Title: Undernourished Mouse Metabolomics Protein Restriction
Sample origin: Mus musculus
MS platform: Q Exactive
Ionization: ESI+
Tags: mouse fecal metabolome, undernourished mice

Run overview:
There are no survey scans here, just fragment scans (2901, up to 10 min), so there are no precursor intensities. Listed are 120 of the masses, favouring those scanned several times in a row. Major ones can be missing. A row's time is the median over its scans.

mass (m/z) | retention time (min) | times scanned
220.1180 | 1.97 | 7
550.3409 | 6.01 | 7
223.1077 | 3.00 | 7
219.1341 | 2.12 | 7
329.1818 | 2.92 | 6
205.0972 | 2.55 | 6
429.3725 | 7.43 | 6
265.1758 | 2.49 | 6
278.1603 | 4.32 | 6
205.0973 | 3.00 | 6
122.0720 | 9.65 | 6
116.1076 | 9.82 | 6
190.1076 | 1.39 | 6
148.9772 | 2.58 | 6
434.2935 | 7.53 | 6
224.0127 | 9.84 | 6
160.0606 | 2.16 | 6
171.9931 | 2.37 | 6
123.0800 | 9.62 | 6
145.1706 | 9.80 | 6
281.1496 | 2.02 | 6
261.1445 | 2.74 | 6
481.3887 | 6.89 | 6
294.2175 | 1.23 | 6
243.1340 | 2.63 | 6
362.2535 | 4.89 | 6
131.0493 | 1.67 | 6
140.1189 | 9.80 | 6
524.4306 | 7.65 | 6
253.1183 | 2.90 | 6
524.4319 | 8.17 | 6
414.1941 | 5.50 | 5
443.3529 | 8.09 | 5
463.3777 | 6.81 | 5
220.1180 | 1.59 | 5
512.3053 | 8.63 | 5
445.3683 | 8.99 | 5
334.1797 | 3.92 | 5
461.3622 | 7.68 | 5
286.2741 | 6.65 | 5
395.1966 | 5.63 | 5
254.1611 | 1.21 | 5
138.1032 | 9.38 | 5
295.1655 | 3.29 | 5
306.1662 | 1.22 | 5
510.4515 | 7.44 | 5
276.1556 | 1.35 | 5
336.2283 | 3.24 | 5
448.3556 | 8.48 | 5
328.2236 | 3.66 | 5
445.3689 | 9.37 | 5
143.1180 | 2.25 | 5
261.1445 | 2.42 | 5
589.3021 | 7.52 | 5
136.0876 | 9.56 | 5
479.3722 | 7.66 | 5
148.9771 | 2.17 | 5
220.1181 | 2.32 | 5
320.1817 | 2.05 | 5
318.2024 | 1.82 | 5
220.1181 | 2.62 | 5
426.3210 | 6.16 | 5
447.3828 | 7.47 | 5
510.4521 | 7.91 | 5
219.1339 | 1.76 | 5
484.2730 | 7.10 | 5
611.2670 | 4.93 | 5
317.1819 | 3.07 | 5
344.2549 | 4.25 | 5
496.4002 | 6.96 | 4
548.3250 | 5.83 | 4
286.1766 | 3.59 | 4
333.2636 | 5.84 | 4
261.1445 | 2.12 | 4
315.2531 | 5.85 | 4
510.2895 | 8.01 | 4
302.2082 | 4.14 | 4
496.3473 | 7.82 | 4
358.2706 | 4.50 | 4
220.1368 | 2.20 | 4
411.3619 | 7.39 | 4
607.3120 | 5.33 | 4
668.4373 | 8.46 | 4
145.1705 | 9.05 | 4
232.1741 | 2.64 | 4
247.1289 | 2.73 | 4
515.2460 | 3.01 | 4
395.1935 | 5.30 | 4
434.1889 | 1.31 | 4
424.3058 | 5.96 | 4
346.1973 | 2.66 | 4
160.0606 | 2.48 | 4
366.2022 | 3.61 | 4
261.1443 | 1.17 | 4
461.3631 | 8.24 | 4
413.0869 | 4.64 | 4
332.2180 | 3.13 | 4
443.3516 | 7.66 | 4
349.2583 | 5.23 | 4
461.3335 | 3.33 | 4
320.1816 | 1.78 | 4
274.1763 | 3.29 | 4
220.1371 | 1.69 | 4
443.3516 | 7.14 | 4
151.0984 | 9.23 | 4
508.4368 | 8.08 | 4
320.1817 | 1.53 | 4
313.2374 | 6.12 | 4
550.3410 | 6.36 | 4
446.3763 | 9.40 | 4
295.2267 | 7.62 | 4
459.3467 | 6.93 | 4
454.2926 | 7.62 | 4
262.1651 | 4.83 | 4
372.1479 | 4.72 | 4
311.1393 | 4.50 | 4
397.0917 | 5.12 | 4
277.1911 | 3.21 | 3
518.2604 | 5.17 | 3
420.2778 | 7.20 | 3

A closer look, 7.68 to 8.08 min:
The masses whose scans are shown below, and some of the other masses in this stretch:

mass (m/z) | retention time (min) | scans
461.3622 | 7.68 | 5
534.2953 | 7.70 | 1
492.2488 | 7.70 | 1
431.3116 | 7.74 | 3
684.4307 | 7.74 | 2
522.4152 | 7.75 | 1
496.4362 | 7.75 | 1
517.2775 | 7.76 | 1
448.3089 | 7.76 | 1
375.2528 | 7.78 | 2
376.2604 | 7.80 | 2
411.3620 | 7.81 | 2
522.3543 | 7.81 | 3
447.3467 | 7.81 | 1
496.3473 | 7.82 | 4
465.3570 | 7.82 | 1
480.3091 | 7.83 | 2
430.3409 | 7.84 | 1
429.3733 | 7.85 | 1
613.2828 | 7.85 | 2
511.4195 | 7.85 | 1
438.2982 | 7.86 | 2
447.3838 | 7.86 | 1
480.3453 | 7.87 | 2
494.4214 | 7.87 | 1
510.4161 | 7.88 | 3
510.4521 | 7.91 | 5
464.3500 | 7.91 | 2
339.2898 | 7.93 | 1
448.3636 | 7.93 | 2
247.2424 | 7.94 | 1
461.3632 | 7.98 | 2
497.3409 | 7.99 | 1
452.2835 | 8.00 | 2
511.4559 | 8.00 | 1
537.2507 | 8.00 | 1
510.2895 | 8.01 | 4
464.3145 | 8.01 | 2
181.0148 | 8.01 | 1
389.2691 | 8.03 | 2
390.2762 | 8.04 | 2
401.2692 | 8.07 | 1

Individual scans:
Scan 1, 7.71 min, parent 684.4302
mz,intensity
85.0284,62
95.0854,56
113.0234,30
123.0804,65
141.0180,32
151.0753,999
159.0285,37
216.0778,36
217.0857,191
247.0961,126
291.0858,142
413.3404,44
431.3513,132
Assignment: By mass alone: 123.0804 C8H11O+, 95.0854 C7H11+, 85.0284 C4H5O2+. Tentative formulas, best first: C36H62NO11+ 0.27. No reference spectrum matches.

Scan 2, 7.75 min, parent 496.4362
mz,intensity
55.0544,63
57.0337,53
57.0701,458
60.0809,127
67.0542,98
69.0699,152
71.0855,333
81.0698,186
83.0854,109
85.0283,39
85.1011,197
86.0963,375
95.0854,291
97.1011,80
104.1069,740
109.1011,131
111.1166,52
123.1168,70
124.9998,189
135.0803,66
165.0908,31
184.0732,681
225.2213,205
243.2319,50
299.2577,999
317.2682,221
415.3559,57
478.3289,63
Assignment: By mass alone: 135.0803 C9H11O+, 123.1168 C9H15+, 111.1166 C8H15+, 109.1011 C8H13+, 104.1069 C5H14NO+, 97.1011 C7H13+, 95.0854 C7H11+, 86.0963 C5H12N+, 85.1011 C6H13+, 83.0854 C6H11+, 81.0698 C6H9+, 71.0855 C5H11+, 69.0699 C5H9+, 67.0542 C5H7+, 60.0809 C3H10N+, 57.0701 C4H9+, 57.0337 C3H5O+, 55.0544 C4H7+. Possible markers: 104.1069 (choline). No confident formula. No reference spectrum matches.

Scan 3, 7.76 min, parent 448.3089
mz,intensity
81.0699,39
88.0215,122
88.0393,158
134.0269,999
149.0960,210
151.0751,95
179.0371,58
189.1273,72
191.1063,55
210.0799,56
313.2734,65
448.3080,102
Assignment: Tentative composition C23H46NO5S+. Estimated probability 0.64. Class: Carboxylic acids and derivatives.
Assigned peaks:
  88.0215 C3H6NS+
  88.0393 C3H6NO2+
  134.0269 C4H8NO2S+
  149.0960 C10H13O+
  151.0751 C9H11O2+
  179.0371 C6H11O4S+
  189.1273 C13H17O+
  191.1063 C12H15O2+
  210.0799 C7H16NO4S+
  313.2734 C19H37O3+
  448.3080 C23H46NO5S+ (precursor)

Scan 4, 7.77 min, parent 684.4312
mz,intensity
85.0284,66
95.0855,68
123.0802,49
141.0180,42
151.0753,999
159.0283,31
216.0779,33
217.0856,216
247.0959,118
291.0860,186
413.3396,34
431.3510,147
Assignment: Likely formula C36H58O11 ([M+NH4]+, ion C36H62NO11+). This scan alone may not settle the call. Estimated probability 0.73.
Assigned peaks:
  85.0284 C4H5O2+
  95.0855 C7H11+
  123.0802 C8H11O+
  141.0180 C6H5O4+
  151.0753 C9H11O2+
  217.0856 C13H13O3+
  247.0959 C14H15O4+
  291.0860 C15H15O6+
  431.3510 C28H47O3+

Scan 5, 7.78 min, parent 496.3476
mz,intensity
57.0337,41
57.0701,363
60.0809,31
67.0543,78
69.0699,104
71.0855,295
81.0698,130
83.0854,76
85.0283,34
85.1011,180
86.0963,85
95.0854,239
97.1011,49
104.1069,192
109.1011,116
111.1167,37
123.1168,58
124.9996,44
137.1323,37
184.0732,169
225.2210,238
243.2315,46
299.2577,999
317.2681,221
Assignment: Likely the lipid MGMG 15:0 (C24H46O9, [M+NH4]+). Estimated probability 0.71.
Assigned peaks:
  57.0337 C3H5O+
  57.0701 C4H9+
  67.0543 C5H7+
  69.0699 C5H9+
  71.0855 C5H11+
  81.0698 C6H9+
  83.0854 C6H11+
  85.1011 C6H13+
  95.0854 C7H11+
  97.1011 C7H13+
  109.1011 C8H13+
  123.1168 C9H15+
  225.2210 C15H29O+
  243.2315 C15H31O2+
  299.2577 C18H35O3+
  317.2681 C18H37O4+

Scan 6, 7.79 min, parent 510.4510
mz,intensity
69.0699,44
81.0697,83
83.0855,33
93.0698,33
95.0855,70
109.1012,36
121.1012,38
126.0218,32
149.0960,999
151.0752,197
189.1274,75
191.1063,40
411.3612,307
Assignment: Tentative composition C31H60NO4+. Estimated probability 0.59.
Assigned peaks:
  69.0699 C5H9+
  81.0697 C6H9+
  95.0855 C7H11+
  149.0960 C10H13O+
  151.0752 C9H11O2+
  189.1274 C13H17O+
  411.3612 C29H47O+

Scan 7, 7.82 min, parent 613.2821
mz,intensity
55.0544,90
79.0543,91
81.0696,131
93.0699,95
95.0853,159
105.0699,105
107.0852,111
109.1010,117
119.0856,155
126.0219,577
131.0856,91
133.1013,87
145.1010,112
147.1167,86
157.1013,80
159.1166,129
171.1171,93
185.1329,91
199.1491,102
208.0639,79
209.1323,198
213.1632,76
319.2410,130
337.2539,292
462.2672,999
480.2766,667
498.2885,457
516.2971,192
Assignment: Ion formula C26H49N2O10S2+; adduct and structure open. Estimated probability 0.97. Class: Steroids and steroid derivatives.
Assigned peaks:
  55.0544 C4H7+
  79.0543 C6H7+
  81.0696 C6H9+
  93.0699 C7H9+
  95.0853 C7H11+
  105.0699 C8H9+
  107.0852 C8H11+
  109.1010 C8H13+
  119.0856 C9H11+
  126.0219 C2H8NO3S+
  131.0856 C10H11+
  133.1013 C10H13+
  145.1010 C11H13+
  147.1167 C11H15+
  157.1013 C12H13+
  159.1166 C12H15+
  171.1171 C13H15+
  185.1329 C14H17+
  208.0639 C7H14NO4S+
  213.1632 C16H21+
  337.2539 C24H33O+
  516.2971 C26H46NO7S+ loss of H3NO3S

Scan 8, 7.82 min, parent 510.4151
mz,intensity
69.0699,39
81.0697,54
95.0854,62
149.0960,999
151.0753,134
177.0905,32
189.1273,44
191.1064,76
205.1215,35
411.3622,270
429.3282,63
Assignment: Tentative formulas, best first: C30H56NO5+ 0.86. Assuming C30H56NO5+: assigned ions: 411.3622 C29H47O+, 191.1064 C12H15O2+, 189.1273 C13H17O+, 151.0753 C9H11O2+, 149.0960 C10H13O+, 95.0854 C7H11+, 81.0697 C6H9+. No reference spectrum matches.

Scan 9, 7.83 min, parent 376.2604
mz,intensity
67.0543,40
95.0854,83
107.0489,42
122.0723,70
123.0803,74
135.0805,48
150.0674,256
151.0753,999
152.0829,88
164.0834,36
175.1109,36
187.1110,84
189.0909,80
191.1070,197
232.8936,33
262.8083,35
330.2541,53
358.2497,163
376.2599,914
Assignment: Likely formula C21H33N3O3 ([M+H]+, ion C21H34N3O3+). Estimated probability 0.71.
Assigned peaks:
  67.0543 C5H7+
  95.0854 C7H11+
  107.0489 C7H7O+
  123.0803 C8H11O+
  135.0805 C9H11O+
  150.0674 C9H10O2+•
  151.0753 C9H11O2+
  187.1110 C13H15O+
  189.0909 C12H13O2+
  191.1070 C12H15O2+
  330.2541 C20H32N3O+ loss of CH2O2
  358.2497 C21H32N3O2+ loss of H2O
  376.2599 C21H34N3O3+ (precursor)

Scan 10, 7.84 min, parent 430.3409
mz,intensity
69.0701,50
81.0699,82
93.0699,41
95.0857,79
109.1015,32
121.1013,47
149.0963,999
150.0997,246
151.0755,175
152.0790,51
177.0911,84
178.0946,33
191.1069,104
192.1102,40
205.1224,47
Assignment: Tentative composition C28H45O3+. What was isolated is the M+1 isotope of that ion. Estimated probability 0.55.

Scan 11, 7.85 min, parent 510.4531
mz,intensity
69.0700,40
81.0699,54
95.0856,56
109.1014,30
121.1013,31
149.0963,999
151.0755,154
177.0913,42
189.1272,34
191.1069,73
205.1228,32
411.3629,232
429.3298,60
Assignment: Tentative formulas, best first: C31H60NO4+ 0.72. Assuming C31H60NO4+: peaks explained: 411.3629 C29H47O+, 191.1069 C12H15O2+, 177.0913 C11H13O2+, 151.0755 C9H11O2+, 149.0963 C10H13O+, 95.0856 C7H11+, 81.0699 C6H9+, 69.0700 C5H9+. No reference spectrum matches.

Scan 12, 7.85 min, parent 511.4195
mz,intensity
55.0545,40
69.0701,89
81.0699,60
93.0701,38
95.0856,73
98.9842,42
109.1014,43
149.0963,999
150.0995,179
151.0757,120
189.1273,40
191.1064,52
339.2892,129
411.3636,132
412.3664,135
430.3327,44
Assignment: By mass alone: 151.0757 C9H11O2+, 149.0963 C10H13O+, 95.0856 C7H11+, 81.0699 C6H9+, 69.0701 C5H9+. No confident formula. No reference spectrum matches.

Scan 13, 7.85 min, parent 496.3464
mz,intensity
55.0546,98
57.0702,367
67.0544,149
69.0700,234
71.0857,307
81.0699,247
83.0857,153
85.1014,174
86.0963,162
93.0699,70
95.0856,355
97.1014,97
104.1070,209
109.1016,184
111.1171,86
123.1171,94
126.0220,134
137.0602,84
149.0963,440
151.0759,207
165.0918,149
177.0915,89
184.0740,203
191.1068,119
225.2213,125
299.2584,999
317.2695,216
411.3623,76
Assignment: Tentative composition C24H50NO9+. Estimated probability 0.86.
Assigned peaks:
  55.0546 C4H7+
  57.0702 C4H9+
  67.0544 C5H7+
  69.0700 C5H9+
  71.0857 C5H11+
  81.0699 C6H9+
  83.0857 C6H11+
  85.1014 C6H13+
  93.0699 C7H9+
  95.0856 C7H11+
  97.1014 C7H13+
  109.1016 C8H13+
  111.1171 C8H15+
  123.1171 C9H15+
  137.0602 C8H9O2+
  149.0963 C10H13O+
  151.0759 C9H11O2+
  165.0918 C10H13O2+
  177.0915 C11H13O2+
  191.1068 C12H15O2+
  225.2213 C15H29O+
  299.2584 C18H35O3+
  317.2695 C18H37O4+

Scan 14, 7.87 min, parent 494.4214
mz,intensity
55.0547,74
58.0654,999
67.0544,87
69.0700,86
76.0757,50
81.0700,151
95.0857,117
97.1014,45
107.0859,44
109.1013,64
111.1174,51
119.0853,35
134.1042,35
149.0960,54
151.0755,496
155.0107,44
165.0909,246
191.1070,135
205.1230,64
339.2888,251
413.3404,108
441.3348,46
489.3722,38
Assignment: Tentative formulas, best first: C30H56NO4+ 0.90. Assuming C30H56NO4+: peaks explained: 413.3404 C28H45O2+, 339.2888 C21H39O3+, 205.1230 C13H17O2+, 191.1070 C12H15O2+, 165.0909 C10H13O2+, 151.0755 C9H11O2+, 149.0960 C10H13O+, 111.1174 C8H15+, 109.1013 C8H13+, 107.0859 C8H11+, 97.1014 C7H13+, 95.0857 C7H11+, 81.0700 C6H9+, 76.0757 C3H10NO+, 69.0700 C5H9+, 67.0544 C5H7+, 58.0654 C3H8N+, 55.0547 C4H7+. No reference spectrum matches.

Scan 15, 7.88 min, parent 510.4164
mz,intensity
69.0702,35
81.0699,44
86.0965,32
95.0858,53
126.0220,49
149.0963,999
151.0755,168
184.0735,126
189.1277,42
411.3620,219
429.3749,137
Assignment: Tentative formulas, best first: C30H56NO5+ 0.62. Assuming C30H56NO5+: assigned product ions: 411.3620 C29H47O+, 189.1277 C13H17O+, 151.0755 C9H11O2+, 149.0963 C10H13O+, 95.0858 C7H11+, 81.0699 C6H9+. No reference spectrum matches.

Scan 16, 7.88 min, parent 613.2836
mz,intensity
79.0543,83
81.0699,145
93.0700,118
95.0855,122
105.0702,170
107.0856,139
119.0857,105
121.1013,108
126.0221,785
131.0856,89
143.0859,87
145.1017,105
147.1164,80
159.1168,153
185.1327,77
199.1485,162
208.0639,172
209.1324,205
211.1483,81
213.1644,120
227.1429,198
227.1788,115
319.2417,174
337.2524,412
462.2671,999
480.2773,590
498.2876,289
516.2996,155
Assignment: Tentative composition C26H49N2O10S2+. Estimated probability 0.84. Class: Steroids and steroid derivatives. This scan alone may not settle the call.
Assigned peaks:
  79.0543 C6H7+
  81.0699 C6H9+
  93.0700 C7H9+
  95.0855 C7H11+
  105.0702 C8H9+
  107.0856 C8H11+
  119.0857 C9H11+
  121.1013 C9H13+
  126.0221 C2H8NO3S+
  131.0856 C10H11+
  143.0859 C11H11+
  145.1017 C11H13+
  147.1164 C11H15+
  159.1168 C12H15+
  185.1327 C14H17+
  199.1485 C15H19+
  208.0639 C7H14NO4S+
  211.1483 C16H19+
  213.1644 C16H21+
  227.1429 C16H19O+
  227.1788 C17H23+
  516.2996 C26H46NO7S+ loss of H3NO3S

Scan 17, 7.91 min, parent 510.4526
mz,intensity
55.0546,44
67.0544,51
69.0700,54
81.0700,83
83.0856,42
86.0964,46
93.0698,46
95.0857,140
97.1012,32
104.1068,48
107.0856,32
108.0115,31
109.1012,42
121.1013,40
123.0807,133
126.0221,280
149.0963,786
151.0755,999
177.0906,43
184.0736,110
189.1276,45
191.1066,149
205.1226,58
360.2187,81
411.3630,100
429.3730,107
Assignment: Tentative formulas, best first: C31H60NO4+ 0.85. Assuming C31H60NO4+: assigned product ions: 429.3730 C29H49O2+, 411.3630 C29H47O+, 205.1226 C13H17O2+, 191.1066 C12H15O2+, 189.1276 C13H17O+, 177.0906 C11H13O2+, 151.0755 C9H11O2+, 149.0963 C10H13O+, 123.0807 C8H11O+, 121.1013 C9H13+, 109.1012 C8H13+, 104.1068 C5H14NO+, 95.0857 C7H11+, 93.0698 C7H9+, 86.0964 C5H12N+, 83.0856 C6H11+, 81.0700 C6H9+, 69.0700 C5H9+, 67.0544 C5H7+, 55.0546 C4H7+. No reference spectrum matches.

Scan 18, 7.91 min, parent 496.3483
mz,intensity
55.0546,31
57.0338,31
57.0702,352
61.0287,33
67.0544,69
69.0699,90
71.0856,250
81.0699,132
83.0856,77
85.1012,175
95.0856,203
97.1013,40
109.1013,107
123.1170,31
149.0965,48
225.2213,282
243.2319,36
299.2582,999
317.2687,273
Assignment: Likely the lipid MGMG 15:0 (C24H46O9, [M+NH4]+). Estimated probability 0.71.
Assigned peaks:
  57.0702 C4H9+
  67.0544 C5H7+
  69.0699 C5H9+
  71.0856 C5H11+
  81.0699 C6H9+
  83.0856 C6H11+
  85.1012 C6H13+
  95.0856 C7H11+
  109.1013 C8H13+
  149.0965 C10H13O+
  225.2213 C15H29O+
  299.2582 C18H35O3+
  317.2687 C18H37O4+

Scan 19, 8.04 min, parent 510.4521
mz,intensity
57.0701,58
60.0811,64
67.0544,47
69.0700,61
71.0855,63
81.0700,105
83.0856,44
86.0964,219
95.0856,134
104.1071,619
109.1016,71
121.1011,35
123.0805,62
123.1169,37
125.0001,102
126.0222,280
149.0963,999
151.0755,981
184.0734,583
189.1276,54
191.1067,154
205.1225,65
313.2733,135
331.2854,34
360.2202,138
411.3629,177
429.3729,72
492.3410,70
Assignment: Tentative formulas, best first: C31H60NO4+ 0.85. Assuming C31H60NO4+: fragments: 429.3729 C29H49O2+, 411.3629 C29H47O+, 313.2733 C19H37O3+, 205.1225 C13H17O2+, 191.1067 C12H15O2+, 189.1276 C13H17O+, 151.0755 C9H11O2+, 149.0963 C10H13O+, 123.0805 C8H11O+, 109.1016 C8H13+, 104.1071 C5H14NO+, 95.0856 C7H11+, 86.0964 C5H12N+, 83.0856 C6H11+, 81.0700 C6H9+, 71.0855 C5H11+, 69.0700 C5H9+, 67.0544 C5H7+, 60.0811 C3H10N+, 57.0701 C4H9+. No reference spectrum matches.

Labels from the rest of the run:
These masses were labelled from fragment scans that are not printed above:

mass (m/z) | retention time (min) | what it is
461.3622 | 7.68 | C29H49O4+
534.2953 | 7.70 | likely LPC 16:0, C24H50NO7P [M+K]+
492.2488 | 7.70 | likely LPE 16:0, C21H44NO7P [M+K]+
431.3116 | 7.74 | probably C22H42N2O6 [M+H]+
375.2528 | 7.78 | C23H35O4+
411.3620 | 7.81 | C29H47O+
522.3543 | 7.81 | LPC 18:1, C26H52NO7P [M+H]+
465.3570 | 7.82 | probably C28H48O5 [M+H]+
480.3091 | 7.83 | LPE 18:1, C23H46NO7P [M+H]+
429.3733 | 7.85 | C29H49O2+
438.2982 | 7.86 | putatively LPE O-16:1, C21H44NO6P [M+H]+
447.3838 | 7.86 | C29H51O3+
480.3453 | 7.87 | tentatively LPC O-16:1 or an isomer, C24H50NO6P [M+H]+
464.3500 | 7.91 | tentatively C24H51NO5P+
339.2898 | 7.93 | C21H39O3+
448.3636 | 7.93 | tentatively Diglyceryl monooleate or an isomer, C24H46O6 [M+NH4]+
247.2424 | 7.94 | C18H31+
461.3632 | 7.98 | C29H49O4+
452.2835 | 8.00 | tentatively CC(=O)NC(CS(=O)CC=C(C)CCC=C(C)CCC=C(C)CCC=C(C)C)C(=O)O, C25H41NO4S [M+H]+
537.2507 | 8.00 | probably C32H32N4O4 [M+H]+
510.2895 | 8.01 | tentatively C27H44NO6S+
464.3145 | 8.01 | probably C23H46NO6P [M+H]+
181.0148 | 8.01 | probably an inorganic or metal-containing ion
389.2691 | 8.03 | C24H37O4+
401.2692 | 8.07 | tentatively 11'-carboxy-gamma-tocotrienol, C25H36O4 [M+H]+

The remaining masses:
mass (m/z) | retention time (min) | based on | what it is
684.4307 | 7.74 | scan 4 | probably C36H58O11 [M+NH4]+
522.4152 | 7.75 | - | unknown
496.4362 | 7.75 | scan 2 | unknown
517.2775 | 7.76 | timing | probably [M+K]+ of the molecule that gives 496.3473 (likely MGMG 15:0)
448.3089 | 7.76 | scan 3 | tentatively C23H46NO5S+
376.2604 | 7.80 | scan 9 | probably C21H33N3O3 [M+H]+
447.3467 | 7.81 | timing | probably [M+H-H2O]+ of the molecule that gives 465.3570 (C28H48O5)
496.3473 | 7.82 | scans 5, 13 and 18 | likely MGMG 15:0, C24H46O9 [M+NH4]+
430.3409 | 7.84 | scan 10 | perhaps an isotope peak of C28H45O3+
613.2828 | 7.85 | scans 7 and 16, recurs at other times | C26H49N2O10S2+ (perhaps background, or a peak's tail)
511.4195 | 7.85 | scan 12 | unknown
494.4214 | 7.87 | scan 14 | unknown
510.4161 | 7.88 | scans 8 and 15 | unknown
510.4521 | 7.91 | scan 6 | tentatively C31H60NO4+
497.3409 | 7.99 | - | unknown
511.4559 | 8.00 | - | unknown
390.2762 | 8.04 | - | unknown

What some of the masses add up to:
- At 7.82 min, 2 masses probably come from one molecule, likely MGMG 15:0 (C24H46O9): 496.3473 [M+NH4]+ and 517.2775 [M+K]+.
- At 7.82 min, 2 masses probably come from one molecule, C28H48O5: 465.3570 [M+H]+ and 447.3467 [M+H-H2O]+.